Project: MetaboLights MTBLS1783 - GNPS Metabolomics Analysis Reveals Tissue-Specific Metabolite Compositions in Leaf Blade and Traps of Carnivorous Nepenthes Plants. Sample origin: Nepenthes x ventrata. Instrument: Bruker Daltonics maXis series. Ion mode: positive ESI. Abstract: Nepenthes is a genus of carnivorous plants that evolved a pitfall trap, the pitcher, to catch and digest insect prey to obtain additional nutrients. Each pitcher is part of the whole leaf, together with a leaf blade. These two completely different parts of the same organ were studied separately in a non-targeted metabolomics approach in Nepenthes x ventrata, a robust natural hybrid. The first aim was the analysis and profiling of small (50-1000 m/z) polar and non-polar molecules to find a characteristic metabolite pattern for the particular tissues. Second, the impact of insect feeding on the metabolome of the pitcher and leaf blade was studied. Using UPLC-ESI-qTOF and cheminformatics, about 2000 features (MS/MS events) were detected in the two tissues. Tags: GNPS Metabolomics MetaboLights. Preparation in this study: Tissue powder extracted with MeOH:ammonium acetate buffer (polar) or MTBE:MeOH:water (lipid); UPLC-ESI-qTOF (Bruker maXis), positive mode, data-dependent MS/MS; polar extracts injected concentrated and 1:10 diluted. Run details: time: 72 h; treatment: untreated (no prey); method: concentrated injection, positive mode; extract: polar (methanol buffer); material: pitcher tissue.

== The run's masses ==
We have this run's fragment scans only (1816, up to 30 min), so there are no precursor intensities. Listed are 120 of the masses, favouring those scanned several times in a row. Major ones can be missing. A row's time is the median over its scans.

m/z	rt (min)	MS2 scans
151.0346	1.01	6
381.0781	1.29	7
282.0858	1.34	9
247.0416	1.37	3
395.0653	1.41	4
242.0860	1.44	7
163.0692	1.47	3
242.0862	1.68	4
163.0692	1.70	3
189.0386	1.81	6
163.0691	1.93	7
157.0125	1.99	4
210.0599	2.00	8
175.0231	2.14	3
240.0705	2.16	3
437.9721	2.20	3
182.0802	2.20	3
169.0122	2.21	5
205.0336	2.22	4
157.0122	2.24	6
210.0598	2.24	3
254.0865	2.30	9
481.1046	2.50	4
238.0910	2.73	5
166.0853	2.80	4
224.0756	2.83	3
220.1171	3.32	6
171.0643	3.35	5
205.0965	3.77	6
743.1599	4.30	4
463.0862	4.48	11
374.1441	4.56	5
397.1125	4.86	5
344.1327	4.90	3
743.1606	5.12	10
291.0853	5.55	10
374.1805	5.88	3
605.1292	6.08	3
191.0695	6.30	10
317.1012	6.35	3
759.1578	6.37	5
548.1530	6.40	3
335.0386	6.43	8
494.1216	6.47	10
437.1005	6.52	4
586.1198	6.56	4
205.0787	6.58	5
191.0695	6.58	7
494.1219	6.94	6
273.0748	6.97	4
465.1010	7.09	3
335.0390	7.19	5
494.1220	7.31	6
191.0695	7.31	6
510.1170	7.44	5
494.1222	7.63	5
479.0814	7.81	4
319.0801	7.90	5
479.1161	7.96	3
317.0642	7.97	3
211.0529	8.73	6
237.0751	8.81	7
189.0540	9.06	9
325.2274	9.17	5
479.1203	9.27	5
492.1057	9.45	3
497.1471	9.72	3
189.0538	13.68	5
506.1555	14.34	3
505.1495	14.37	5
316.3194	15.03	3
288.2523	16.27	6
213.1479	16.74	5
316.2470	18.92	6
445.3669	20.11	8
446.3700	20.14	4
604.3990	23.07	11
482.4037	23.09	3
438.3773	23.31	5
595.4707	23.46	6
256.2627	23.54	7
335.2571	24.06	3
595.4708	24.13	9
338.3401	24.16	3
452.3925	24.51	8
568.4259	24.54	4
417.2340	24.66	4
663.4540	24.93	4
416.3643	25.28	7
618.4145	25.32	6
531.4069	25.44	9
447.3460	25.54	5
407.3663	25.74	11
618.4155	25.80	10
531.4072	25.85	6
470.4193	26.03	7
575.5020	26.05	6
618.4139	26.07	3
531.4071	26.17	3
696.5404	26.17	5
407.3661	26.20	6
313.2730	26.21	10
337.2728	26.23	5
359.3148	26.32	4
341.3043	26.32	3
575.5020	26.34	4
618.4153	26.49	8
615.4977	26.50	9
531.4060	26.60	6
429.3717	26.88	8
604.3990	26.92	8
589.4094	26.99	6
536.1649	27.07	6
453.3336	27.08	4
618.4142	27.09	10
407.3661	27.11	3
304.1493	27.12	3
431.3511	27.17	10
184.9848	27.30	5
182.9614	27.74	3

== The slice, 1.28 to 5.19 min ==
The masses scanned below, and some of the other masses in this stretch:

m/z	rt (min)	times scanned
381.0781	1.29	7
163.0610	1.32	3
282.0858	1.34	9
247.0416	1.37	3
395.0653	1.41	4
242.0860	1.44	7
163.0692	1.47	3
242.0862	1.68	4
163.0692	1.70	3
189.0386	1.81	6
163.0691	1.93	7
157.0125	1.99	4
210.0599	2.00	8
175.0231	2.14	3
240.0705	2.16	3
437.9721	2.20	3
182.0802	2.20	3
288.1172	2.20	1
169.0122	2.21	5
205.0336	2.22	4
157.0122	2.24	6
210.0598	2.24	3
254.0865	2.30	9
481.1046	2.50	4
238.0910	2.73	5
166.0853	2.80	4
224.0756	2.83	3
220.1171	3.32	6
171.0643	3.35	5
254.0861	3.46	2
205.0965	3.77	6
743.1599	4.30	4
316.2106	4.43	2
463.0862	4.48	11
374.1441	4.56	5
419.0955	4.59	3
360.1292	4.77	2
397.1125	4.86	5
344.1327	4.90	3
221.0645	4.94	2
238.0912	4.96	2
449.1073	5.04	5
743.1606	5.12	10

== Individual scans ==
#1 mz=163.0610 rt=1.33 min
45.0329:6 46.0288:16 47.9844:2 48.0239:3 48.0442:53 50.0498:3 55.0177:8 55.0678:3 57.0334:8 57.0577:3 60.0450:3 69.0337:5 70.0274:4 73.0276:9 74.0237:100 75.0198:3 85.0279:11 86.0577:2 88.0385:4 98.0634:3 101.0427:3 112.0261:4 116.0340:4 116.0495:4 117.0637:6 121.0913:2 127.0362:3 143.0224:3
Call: Small ions: 85.0279 C4H5O2+, 73.0276 C3H5O2+, 69.0337 C4H5O+, 57.0334 C3H5O+, 55.0177 C3H3O+, 45.0329 C2H5O+. No formula scored well. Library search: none.

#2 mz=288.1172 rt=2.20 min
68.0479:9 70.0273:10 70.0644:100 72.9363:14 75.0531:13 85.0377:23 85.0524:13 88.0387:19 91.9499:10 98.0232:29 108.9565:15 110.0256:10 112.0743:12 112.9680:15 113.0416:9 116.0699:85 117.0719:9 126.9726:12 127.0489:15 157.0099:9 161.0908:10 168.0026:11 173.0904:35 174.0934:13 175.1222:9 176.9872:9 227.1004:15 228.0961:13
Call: Ion C11H18N3O6+, likely [M+H]+ of C11H17N3O6; structure open.
Fragment ions:
- 70.0644 C4H8N+
- 88.0387 C3H6NO2+
- 98.0232 C4H4NO2+
- 116.0699 C5H10NO2+
Possible structures for C11H17N3O6 [M+H]+ (probability):
- Asp-Gly-Pro, NC(CC(=O)O)C(=O)NCC(=O)N1CCCC1C(=O)O 0.38
- Gly-Asp-Pro, NCC(=O)NC(CC(=O)O)C(=O)N1CCCC1C(=O)O 0.13
- Asp-Pro-Gly, NC(CC(=O)O)C(=O)N1CCCC1C(=O)NCC(=O)O 0.03
- not listed 0.46

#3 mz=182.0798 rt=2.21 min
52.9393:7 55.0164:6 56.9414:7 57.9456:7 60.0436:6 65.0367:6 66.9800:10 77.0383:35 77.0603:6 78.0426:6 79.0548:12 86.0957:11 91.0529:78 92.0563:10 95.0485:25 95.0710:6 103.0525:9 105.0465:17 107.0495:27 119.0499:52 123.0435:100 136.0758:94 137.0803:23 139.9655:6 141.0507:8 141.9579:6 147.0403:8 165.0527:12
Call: [M+H]+ of C9H11NO3, probably Tyrosine, NC(Cc1ccc(O)cc1)C(=O)O. A better scan would help confirm this.
Fragment ions:
- 60.0436 C2H6NO+
- 77.0383 C6H5+ phenyl
- 77.0603 C3H9O2+
- 79.0548 C6H7+
- 95.0485 C6H7O+ (*c1ccc(O)cc1)
- 107.0495 C7H7O+ hydroxybenzyl
- 119.0499 C8H7O+
- 123.0435 C7H7O2+
- 136.0758 C8H10NO+ tyrosine immonium
Possible structures for C9H11NO3 [M+H]+ (probability):
- Tyrosine, NC(Cc1ccc(O)cc1)C(=O)O 0.71
- not listed 0.29

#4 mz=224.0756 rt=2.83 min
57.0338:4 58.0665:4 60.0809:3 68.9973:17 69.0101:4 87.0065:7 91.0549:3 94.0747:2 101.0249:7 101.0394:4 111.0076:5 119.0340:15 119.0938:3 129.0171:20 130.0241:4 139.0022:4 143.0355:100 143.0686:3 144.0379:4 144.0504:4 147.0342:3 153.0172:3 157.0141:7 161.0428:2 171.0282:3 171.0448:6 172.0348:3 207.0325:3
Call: Composition C7H14NO7+; not identified further. A better scan would help confirm this. Much of the strong signal is not assigned to this ion.

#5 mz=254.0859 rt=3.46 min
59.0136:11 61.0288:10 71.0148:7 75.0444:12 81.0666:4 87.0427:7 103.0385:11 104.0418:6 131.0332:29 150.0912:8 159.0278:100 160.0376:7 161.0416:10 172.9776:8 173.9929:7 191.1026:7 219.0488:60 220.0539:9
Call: Ion C8H16NO8+, likely [M+NH4]+ of C8H12O8; structure open.
Fragment ions:
- 59.0136 C2H3O2+
- 61.0288 C2H5O2+
- 75.0444 C3H7O2+
- 103.0385 C4H7O3+
- 131.0332 C5H7O4+
- 159.0278 C6H7O5+
- 219.0488 C8H11O7+
Possible structures for C8H12O8 [M+NH4]+ (probability):
- COC(=O)C(O)C(O)(C(=O)OC)C(=O)OC (in silico) 0.13
- COC(=O)C(O)C(O)(CC(=O)O)C(=O)OC 0.09
- not listed 0.78

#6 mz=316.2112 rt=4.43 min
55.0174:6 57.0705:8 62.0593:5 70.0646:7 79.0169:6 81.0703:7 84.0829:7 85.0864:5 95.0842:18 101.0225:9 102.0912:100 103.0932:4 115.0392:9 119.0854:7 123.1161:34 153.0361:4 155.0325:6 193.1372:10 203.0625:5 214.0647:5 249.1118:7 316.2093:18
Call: Ion C16H30NO5+, likely [M+H]+ of C16H29NO5; structure open.
Fragment ions:
- 55.0174 C3H3O+
- 57.0705 C4H9+
- 62.0593 C2H8NO+
- 70.0646 C4H8N+
- 79.0169 C5H3O+
- 81.0703 C6H9+
- 101.0225 C4H5O3+
- 102.0912 C5H12NO+
- 115.0392 C5H7O3+
- 119.0854 C9H11+
- 123.1161 C9H15+
- 316.2093 C16H30NO5+ precursor
Possible structures for C16H29NO5 [M+H]+ (probability):
- COC(=O)CCC(=O)OCCN1C(C)(C)CC(O)CC1(C)C 0.10
- CC1(C)CC(OC(=O)CCCC(=O)O)CC(C)(C)N1CCO (in silico) 0.04
- COC(=O)CCC(=O)OC1CC(C)(C)N(CCO)C(C)(C)C1 (in silico) 0.04
- not listed 0.82

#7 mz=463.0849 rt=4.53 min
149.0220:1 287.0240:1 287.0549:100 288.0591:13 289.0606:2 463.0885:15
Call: Composition C21H19O12+; not identified further.
Fragment ions:
- 287.0549 C15H11O6+
- 463.0885 C21H19O12+ precursor
Possible structures (probability):
- O=C(O)C1OC(Oc2cc3c(O)cc(O)cc3[o+]c2-c2ccc(O)c(O)c2)C(O)C(O)C1O as [M]+ 0.10
- O=C(O)C1OC(Oc2cc(O)c3cc(O)c(-c4ccc(O)c(O)c4)[o+]c3c2)C(O)C(O)C1O as [M]+ 0.05
- Luteolin 7-glucuronide, O=C(O)C1OC(Oc2cc(O)c3c(=O)cc(-c4ccc(O)c(O)c4)oc3c2)C(O)C(O)C1O as [M+H]+ 0.04
- not listed 0.81

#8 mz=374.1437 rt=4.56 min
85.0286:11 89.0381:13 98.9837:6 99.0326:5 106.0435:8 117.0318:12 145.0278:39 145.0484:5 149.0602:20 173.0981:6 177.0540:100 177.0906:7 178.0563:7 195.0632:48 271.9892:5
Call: Tentatively COc1cc(C=CC(=O)O)ccc1OC1OC(CO)C(O)C(O)C1O or a related isomer (C16H20O9, [M+NH4]+). Likely class: Organooxygen compounds.
Fragment ions:
- 85.0286 C4H5O2+
- 89.0381 C7H5+
- 145.0278 C9H5O2+
- 145.0484 C6H9O4+
- 149.0602 C9H9O2+
- 177.0540 C10H9O3+
- 177.0906 C11H13O2+
Possible structures for C16H20O9 [M+NH4]+ (probability):
- COc1cc(C=CC(=O)O)ccc1OC1OC(CO)C(O)C(O)C1O 0.36
- Feruloyl Hexoside, COc1cc(C=CC(=O)OC2OC(CO)C(O)C(O)C2O)ccc1O 0.12
- not listed 0.52

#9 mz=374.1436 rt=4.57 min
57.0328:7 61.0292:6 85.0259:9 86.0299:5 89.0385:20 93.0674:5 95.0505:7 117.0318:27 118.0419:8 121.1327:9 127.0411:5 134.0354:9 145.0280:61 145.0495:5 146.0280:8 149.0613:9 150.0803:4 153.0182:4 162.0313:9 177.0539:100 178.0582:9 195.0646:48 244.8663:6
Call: Tentatively COc1cc(C=CC(=O)O)ccc1OC1OC(CO)C(O)C(O)C1O or a related isomer (C16H20O9, [M+NH4]+).
Fragment ions:
- 57.0328 C3H5O+
- 61.0292 C2H5O2+
- 89.0385 C7H5+
- 145.0280 C9H5O2+
- 145.0495 C6H9O4+
- 153.0182 C7H5O4+
- 177.0539 C10H9O3+
- 195.0646 C10H11O4+
Possible structures for C16H20O9 [M+NH4]+ (probability):
- COc1cc(C=CC(=O)O)ccc1OC1OC(CO)C(O)C(O)C1O 0.35
- Feruloyl Hexoside, COc1cc(C=CC(=O)OC2OC(CO)C(O)C(O)C2O)ccc1O 0.12
- not listed 0.53

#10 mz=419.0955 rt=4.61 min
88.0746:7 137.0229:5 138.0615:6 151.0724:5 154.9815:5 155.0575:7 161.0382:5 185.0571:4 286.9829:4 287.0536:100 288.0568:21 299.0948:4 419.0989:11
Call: Composition C20H19O10+; not identified further.
Fragment ions:
- 137.0229 C7H5O3+
- 287.0536 C15H11O6+
- 419.0989 C20H19O10+ precursor

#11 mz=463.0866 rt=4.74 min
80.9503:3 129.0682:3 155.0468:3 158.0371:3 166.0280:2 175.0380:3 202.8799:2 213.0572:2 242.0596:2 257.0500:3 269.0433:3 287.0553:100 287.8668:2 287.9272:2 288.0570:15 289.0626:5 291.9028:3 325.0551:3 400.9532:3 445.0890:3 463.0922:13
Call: Composition C21H19O12+; not identified further. A better scan would help confirm this.
Fragment ions:
- 287.0553 C15H11O6+
Possible structures (probability):
- Scutellarein-7-glucuronide, O=C(O)C1OC(Oc2cc3oc(-c4ccc(O)cc4)cc(=O)c3c(O)c2O)C(O)C(O)C1O as [M+H]+ 0.13
- O=C(O)C1OC(Oc2cc3c(O)cc(O)cc3[o+]c2-c2ccc(O)c(O)c2)C(O)C(O)C1O as [M]+ 0.05
- Luteolin 7-glucuronide, O=C(O)C1OC(Oc2cc(O)c3c(=O)cc(-c4ccc(O)c(O)c4)oc3c2)C(O)C(O)C1O as [M+H]+ 0.05
- Luteolin 3'-o-glucuronide, O=C(O)C1OC(Oc2cc(-c3cc(=O)c4c(O)cc(O)cc4o3)ccc2O)C(O)C(O)C1O as [M+H]+ 0.03
- kaempferol 7-O-glucuronide, O=C(O)C1OC(Oc2cc(O)c3c(=O)c(O)c(-c4ccc(O)cc4)oc3c2)C(O)C(O)C1O as [M+H]+ 0.03
- not listed 0.71

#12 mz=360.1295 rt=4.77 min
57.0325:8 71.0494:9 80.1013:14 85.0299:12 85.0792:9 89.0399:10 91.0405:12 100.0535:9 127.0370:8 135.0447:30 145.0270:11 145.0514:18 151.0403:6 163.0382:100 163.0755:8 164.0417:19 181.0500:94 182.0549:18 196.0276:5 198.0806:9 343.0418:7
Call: Ion C15H22NO9+, likely [M+NH4]+ of C15H18O9; structure open. A better scan would help confirm this.
Fragment ions:
- 57.0325 C3H5O+
- 71.0494 C4H7O+
- 135.0447 C8H7O2+
- 163.0382 C9H7O3+
- 163.0755 C10H11O2+
- 181.0500 C9H9O4+
Possible structures for C15H18O9 [M+NH4]+ (probability):
- Caffeic acid hexoside, O=C(C=Cc1ccc(O)c(O)c1)OC1OC(CO)C(O)C(O)C1O 0.24
- Glucocaffeic acid, O=C(O)C=Cc1ccc(OC2OC(CO)C(O)C(O)C2O)c(O)c1 0.14
- Caffeic acid 3-glucoside, O=C(O)C=Cc1ccc(O)c(OC2OC(CO)C(O)C(O)C2O)c1 0.14
- not listed 0.48

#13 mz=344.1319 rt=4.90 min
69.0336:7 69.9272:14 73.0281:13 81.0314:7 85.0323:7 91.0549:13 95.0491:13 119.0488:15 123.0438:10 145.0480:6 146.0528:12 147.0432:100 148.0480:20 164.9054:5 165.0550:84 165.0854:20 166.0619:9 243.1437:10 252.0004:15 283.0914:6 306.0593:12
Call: Ion C15H22NO8+, likely [M+NH4]+ of C15H18O8; structure open.
Fragment ions:
- 69.0336 C4H5O+
- 73.0281 C3H5O2+
- 91.0549 C7H7+
- 95.0491 C6H7O+
- 119.0488 C8H7O+
- 123.0438 C7H7O2+
- 147.0432 C9H7O2+
- 165.0550 C9H9O3+
Possible structures for C15H18O8 [M+NH4]+ (probability):
- Coumaroyl Hexoside, O=C(C=Cc1ccc(O)cc1)OC1OC(CO)C(O)C(O)C1O 0.05
- O=C(O)C=Cc1ccccc1OC1OC(CO)C(O)C(O)C1O 0.04
- O=C(C=Cc1ccccc1O)OC1OC(CO)C(O)C(O)C1O 0.04
- not listed 0.87

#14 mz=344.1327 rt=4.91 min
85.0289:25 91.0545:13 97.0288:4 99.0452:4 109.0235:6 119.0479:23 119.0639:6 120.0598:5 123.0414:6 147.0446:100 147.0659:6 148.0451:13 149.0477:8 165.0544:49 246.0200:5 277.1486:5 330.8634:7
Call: Tentatively Coumaroyl Hexoside, O=C(C=Cc1ccc(O)cc1)OC1OC(CO)C(O)C(O)C1O or a related isomer (C15H18O8, [M+NH4]+).
Fragment ions:
- 85.0289 C4H5O2+
- 91.0545 C7H7+
- 97.0288 C5H5O2+
- 147.0446 C9H7O2+
- 147.0659 C6H11O4+
- 165.0544 C9H9O3+

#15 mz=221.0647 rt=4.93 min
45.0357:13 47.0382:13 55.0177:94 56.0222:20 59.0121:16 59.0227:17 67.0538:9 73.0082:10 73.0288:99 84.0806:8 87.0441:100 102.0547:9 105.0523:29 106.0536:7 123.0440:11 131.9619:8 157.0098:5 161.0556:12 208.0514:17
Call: Composition C8H13O7+; not identified further. This ion alone may not settle the call.
Fragment ions:
- 55.0177 C3H3O+
- 59.0121 C2H3O2+
- 67.0538 C5H7+
- 73.0288 C3H5O2+
- 87.0441 C4H7O2+
- 123.0440 C7H7O2+

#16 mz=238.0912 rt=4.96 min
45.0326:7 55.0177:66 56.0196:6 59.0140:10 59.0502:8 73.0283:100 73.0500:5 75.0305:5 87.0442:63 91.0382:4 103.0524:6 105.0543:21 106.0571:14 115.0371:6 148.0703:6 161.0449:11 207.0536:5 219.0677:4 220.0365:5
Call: Ion C8H16NO7+, likely [M+NH4]+ of C8H12O7; structure open.
Fragment ions:
- 45.0326 C2H5O+
- 55.0177 C3H3O+
- 73.0283 C3H5O2+
- 87.0442 C4H7O2+
- 105.0543 C4H9O3+
- 161.0449 C6H9O5+

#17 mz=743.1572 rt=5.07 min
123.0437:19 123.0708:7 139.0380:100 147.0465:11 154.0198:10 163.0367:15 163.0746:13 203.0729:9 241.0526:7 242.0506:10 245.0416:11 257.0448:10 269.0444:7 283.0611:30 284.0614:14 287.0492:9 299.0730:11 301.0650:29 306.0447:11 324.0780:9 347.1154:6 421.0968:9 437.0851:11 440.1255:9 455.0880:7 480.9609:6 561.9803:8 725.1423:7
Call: Ion formula probably C36H32NaO16+.
Fragment ions:
- 123.0437 C7H7O2+
- 139.0380 C7H7O3+
- 163.0367 C7H8NaO3+
- 163.0746 C10H11O2+
- 245.0416 C11H10NaO5+
- 257.0448 C14H9O5+
- 269.0444 C15H9O5+
- 283.0611 C16H11O5+
- 299.0730 C11H16NaO8+
- 455.0880 C28H16NaO5+

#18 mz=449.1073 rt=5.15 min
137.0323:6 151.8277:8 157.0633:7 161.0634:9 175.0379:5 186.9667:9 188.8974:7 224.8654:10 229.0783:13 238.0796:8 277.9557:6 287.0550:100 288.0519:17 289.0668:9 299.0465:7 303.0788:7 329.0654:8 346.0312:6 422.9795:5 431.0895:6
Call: Composition C21H21O11+; not identified further.
Fragment ions:
- 175.0379 C10H7O3+
- 287.0550 C15H11O6+
- 329.0654 C17H13O7+

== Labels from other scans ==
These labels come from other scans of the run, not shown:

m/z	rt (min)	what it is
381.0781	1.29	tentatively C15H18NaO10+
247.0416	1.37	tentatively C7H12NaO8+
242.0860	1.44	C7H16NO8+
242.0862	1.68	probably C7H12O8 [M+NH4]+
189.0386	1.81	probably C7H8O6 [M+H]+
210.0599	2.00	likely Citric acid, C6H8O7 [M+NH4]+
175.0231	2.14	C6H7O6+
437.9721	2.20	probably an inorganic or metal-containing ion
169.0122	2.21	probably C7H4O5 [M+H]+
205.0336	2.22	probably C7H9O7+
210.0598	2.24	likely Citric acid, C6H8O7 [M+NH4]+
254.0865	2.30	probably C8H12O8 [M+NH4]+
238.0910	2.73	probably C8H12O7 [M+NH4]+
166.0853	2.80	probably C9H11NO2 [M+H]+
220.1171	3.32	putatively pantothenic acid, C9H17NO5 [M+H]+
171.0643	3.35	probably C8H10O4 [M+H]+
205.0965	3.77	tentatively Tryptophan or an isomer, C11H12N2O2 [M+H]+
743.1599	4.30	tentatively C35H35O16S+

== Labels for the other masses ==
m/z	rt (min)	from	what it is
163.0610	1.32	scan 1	unlabelled
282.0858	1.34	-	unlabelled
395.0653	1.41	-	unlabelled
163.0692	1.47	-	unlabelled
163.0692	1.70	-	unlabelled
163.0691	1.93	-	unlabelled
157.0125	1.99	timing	probably [M+H-2H2O]+ of the molecule that gives 210.0599 (likely Citric acid)
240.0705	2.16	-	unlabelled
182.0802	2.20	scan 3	likely Tyrosine, C9H11NO3 [M+H]+
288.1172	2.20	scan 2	probably C11H17N3O6 [M+H]+
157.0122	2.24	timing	probably [M+H-2H2O]+ of the molecule that gives 210.0598 (likely Citric acid)
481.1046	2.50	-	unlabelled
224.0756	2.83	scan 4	probably C7H14NO7+ (the spectrum may be mixed)
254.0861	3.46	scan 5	probably C8H12O8 [M+NH4]+
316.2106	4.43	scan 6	probably C16H29NO5 [M+H]+
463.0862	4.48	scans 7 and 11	C21H19O12+
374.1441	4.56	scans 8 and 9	tentatively COc1cc(C=CC(=O)O)ccc1OC1OC(CO)C(O)C(O)C1O or an isomer, C16H20O9 [M+NH4]+
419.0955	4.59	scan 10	C20H19O10+
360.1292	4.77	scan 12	probably C15H18O9 [M+NH4]+
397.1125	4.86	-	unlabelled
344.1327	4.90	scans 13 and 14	tentatively Coumaroyl Hexoside or an isomer, C15H18O8 [M+NH4]+
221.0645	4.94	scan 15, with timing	probably [M+H]+ of the molecule that gives 238.0912 (C8H12O7)
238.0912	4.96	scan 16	probably C8H12O7 [M+NH4]+
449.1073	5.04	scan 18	C21H21O11+
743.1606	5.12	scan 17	tentatively C36H32NaO16+

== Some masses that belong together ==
- At 2.00 min, 2 masses probably come from one molecule, likely Citric acid (C6H8O7): 210.0599 [M+NH4]+ and 157.0125 [M+H-2H2O]+.
- At 2.24 min, 2 masses probably come from one molecule, likely Citric acid (C6H8O7): 210.0598 [M+NH4]+ and 157.0122 [M+H-2H2O]+.
- At 4.96 min, 2 masses probably come from one molecule, C8H12O7: 238.0912 [M+NH4]+ and 221.0645 [M+H]+.